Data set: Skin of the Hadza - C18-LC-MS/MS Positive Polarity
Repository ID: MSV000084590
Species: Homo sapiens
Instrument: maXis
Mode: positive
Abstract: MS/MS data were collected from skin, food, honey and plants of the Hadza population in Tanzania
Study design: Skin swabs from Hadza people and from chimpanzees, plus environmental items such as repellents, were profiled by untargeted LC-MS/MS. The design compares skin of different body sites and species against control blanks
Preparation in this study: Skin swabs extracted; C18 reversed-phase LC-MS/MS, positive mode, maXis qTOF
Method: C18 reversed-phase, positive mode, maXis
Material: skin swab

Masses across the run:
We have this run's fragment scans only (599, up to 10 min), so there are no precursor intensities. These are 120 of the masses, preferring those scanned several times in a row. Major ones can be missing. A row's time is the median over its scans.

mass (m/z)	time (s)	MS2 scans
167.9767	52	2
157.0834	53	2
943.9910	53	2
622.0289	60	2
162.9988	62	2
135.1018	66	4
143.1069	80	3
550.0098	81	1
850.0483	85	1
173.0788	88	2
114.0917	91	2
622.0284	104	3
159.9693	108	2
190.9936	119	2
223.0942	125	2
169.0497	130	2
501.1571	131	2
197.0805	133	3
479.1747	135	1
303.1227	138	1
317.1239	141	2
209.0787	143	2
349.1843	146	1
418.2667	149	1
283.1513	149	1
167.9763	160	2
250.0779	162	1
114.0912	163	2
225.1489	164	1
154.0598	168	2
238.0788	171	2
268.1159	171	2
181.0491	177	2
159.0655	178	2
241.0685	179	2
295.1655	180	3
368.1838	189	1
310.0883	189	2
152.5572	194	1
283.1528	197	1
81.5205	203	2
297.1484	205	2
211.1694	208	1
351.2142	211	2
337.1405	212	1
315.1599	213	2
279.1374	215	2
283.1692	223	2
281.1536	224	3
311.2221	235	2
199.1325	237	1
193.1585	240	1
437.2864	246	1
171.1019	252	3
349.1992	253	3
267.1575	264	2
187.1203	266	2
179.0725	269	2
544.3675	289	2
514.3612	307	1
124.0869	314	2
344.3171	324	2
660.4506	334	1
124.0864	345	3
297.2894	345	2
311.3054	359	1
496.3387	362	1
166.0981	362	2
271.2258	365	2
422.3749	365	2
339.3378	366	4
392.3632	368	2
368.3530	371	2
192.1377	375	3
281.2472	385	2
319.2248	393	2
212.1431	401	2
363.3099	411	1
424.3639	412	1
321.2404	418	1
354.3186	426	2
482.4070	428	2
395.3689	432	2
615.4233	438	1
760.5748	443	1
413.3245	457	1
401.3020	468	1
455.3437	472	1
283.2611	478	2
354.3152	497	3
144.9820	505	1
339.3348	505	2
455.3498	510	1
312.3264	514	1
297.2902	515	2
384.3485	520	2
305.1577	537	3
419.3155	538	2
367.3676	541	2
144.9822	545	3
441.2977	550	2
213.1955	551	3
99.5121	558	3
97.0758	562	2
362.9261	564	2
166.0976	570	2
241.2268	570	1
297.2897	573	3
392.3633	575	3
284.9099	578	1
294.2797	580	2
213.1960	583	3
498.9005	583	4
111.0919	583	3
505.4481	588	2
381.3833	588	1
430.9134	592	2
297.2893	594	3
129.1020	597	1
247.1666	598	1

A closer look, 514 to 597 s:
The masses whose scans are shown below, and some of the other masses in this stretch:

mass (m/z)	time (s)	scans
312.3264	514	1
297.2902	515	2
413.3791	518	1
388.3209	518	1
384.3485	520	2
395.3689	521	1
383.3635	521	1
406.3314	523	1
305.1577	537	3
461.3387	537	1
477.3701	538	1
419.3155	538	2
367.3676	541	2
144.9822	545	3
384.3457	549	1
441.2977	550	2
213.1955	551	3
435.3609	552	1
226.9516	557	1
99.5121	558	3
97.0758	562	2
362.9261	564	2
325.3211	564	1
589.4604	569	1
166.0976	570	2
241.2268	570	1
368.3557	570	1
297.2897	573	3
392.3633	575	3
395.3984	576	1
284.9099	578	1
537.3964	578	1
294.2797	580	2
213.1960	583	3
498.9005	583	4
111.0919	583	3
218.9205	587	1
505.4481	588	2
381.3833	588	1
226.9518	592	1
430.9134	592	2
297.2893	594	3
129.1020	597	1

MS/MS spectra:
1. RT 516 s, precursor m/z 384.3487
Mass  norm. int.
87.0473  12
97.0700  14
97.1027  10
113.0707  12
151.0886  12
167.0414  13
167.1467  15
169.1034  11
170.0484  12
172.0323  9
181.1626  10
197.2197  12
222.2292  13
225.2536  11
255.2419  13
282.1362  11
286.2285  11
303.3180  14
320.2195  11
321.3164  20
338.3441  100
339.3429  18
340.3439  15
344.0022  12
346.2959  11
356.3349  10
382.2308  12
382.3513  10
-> The ion is C23H46NO3+. Much of the strong signal is not assigned to this ion.

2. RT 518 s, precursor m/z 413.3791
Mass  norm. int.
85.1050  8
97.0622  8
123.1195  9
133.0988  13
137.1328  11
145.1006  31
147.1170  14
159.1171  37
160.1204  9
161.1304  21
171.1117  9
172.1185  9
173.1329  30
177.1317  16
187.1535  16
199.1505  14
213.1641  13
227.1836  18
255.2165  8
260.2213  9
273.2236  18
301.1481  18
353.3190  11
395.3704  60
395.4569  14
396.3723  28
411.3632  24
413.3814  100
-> The ion is C29H49O+.

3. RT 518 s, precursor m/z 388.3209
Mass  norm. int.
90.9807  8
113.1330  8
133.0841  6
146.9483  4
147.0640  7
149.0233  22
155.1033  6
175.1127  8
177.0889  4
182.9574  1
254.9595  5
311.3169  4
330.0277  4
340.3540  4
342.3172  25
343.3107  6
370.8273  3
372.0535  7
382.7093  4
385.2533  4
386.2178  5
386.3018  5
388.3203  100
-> Neutral losses: CH2O2 to 342.3172. Low-mass fragments fit 113.1330 C8H17+.

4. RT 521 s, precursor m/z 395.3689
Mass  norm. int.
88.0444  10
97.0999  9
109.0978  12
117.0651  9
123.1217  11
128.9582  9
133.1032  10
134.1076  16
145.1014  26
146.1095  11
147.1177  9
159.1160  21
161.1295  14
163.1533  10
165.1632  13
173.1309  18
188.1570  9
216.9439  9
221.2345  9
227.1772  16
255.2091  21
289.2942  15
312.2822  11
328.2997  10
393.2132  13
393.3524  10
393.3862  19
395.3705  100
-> The ion is C29H47+. This ion alone may not settle the call.

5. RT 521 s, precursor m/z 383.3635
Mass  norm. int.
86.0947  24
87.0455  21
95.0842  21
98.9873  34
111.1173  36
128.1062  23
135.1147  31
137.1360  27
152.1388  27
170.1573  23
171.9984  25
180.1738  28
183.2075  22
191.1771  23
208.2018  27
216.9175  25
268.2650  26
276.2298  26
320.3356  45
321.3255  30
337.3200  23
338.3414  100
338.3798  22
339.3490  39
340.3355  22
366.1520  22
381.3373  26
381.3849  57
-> Neutral losses: CH3NO to 338.3414, C2H6O to 337.3200. Low-mass fragments fit 111.1173 C8H15+, 87.0455 C4H7O2+.

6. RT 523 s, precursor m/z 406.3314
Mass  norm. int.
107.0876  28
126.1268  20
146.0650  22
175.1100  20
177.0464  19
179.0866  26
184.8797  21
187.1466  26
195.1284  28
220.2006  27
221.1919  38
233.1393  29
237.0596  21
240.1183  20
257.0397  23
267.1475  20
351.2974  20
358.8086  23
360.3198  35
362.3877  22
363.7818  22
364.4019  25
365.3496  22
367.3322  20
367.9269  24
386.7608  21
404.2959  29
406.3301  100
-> Best ion formula, uncertain: C25H44NO3+. This scan alone may not settle the call. Much of the strong signal is not assigned to this ion.

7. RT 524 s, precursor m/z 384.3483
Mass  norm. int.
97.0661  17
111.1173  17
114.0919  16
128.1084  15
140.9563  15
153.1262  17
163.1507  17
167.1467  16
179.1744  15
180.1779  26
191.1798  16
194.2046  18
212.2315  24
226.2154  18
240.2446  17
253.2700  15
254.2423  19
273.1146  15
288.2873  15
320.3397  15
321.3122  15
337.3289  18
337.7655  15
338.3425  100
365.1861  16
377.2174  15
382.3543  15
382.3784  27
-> Best ion formula, uncertain: C23H46NO3+. Much of the strong signal is not assigned to this ion.

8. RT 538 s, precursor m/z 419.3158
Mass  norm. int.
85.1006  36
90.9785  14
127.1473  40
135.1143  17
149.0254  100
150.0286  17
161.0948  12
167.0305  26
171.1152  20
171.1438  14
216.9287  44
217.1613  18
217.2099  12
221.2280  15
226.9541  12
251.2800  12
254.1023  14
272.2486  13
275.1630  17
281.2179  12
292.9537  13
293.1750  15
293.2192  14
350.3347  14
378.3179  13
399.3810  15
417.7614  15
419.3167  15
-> Likely formula C26H42O4 ([M+H]+, ion C26H43O4+). Much of the strong signal is not assigned to this ion.

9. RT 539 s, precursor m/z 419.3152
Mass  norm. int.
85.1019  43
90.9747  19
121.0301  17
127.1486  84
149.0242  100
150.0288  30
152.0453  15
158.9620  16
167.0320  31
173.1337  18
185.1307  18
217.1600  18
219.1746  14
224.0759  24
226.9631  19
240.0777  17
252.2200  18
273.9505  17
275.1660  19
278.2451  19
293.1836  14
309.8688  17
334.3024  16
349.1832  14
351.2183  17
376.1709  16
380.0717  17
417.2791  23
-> Best ion formula, uncertain: C26H43O4+. Much of the strong signal is not assigned to this ion.

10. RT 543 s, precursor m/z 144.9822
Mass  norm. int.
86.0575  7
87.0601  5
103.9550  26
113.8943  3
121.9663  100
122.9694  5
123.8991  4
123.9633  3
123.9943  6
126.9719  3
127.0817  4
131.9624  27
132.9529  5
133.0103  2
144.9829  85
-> Probably not a sample metabolite as such: iron adduct ion, FeC3H7NO2+. Confidence 0.95.

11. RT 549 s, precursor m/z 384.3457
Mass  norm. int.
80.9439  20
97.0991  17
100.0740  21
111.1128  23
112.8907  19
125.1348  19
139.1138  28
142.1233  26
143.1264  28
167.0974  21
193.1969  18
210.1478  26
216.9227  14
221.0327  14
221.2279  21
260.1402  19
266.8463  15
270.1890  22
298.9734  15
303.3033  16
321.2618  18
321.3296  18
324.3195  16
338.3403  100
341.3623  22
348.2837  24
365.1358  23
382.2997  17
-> Best ion formula, uncertain: C23H46NO3+. This scan alone may not settle the call. Much of the strong signal is not assigned to this ion.

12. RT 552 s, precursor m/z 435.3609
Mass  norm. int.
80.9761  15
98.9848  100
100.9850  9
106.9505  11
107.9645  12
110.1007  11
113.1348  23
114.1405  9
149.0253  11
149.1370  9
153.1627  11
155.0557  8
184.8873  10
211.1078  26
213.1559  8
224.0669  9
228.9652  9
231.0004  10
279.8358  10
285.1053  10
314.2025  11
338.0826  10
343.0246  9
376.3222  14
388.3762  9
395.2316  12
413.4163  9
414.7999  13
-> Tentatively Tris(2-ethylhexyl)phosphate, CCCCC(CC)COP(=O)(OCC(CC)CCCC)OCC(CC)CCCC (C24H51O4P, [M+H]+).

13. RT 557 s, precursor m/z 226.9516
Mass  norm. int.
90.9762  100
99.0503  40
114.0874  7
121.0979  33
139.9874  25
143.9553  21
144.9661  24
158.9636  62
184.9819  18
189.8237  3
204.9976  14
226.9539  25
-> Reads as salt cluster ion. This scan alone may not settle the call. Confidence 0.74.

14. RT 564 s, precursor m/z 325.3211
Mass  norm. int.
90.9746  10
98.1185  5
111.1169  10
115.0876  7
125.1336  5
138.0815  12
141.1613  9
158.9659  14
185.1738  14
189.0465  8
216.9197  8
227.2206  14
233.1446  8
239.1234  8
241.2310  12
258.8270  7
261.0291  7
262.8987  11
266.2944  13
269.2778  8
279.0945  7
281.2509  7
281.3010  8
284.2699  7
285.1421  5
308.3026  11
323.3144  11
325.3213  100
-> Low-mass fragments fit 125.1336 C9H17+, 115.0876 C5H11N2O+, 111.1169 C8H15+.

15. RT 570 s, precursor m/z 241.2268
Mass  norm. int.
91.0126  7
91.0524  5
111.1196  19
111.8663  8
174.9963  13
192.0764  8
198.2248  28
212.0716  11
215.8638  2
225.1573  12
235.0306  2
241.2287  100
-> Best ion formula, uncertain: C14H29N2O+. This scan alone may not settle the call.

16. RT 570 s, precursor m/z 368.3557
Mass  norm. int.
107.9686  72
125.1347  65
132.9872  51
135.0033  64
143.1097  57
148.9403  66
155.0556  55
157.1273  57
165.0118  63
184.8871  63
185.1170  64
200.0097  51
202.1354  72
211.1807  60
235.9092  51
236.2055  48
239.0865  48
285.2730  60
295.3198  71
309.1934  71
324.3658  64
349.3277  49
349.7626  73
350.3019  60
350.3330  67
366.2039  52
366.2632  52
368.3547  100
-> Best ion formula, uncertain: C23H46NO2+. This scan alone may not settle the call. Much of the strong signal is not assigned to this ion.

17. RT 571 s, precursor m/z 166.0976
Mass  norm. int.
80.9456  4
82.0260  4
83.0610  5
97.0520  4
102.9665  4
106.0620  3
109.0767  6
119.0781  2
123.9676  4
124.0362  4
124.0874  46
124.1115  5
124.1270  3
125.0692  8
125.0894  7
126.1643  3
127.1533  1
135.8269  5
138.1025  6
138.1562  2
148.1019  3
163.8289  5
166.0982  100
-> Likely formula C8H11N3O ([M+H]+, ion C8H12N3O+). This scan alone may not settle the call. Confidence 0.79.
Assigned peaks: 166.0982 = C8H12N3O+ precursor | 138.1025 = C7H12N3+ (loss of CO) | 124.0874 = C6H10N3+ (loss of C2H2O) | 109.0767 = C6H9N2+ (loss of C2H3NO) | 83.0610 = C4H7N2+ (loss of C4H5NO)
Structure candidates for C8H11N3O [M+H]+, most likely first: 7% N-(2,5-dimethylpyrimidin-4-yl)acetamide, CC(=O)Nc1nc(C)ncc1C (in silico) | 3% CC(=O)Nc1cnc(C)nc1C (in silico) | 3% CC(=O)Nc1nc(C)cnc1C (in silico) | 87% none of these

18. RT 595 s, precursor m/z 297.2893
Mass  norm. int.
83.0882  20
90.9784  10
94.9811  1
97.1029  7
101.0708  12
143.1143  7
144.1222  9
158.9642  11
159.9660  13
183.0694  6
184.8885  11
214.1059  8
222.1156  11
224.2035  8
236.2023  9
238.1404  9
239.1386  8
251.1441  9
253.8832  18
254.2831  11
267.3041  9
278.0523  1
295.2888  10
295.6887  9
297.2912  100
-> Neutral losses: HNCO to 254.2831. Low-mass fragments fit 101.0708 C4H9N2O+.

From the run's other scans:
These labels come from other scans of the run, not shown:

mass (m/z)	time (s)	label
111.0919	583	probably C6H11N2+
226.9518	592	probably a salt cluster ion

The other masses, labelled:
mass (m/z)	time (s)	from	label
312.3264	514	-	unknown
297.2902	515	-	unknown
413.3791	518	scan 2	probably C29H49O+
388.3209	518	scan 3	unknown
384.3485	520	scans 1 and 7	probably C23H46NO3+ (the spectrum may be mixed)
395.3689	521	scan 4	probably C29H47+
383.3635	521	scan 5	unknown
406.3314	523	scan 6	tentatively C25H44NO3+ (the spectrum may be mixed)
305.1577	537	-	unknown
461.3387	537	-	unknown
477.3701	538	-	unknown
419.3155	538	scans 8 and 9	probably C26H42O4 [M+H]+ (the spectrum may be mixed)
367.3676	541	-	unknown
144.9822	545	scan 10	probably an iron adduct ion
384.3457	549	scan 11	tentatively C23H46NO3+ (the spectrum may be mixed)
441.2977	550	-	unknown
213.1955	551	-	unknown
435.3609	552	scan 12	tentatively Tris(2-ethylhexyl)phosphate, C24H51O4P [M+H]+, usually a lab contaminant
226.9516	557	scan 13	probably a salt cluster ion
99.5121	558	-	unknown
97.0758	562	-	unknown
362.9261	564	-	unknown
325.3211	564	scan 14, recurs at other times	unknown (perhaps background, or a peak's tail)
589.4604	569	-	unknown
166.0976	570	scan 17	probably C8H11N3O [M+H]+
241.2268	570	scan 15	tentatively C14H29N2O+
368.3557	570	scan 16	tentatively C23H46NO2+ (the spectrum may be mixed)
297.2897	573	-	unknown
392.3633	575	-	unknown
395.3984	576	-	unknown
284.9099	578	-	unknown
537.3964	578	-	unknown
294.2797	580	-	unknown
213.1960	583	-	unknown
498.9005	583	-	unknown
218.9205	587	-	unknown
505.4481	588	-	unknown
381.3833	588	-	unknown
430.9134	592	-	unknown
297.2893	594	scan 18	unknown
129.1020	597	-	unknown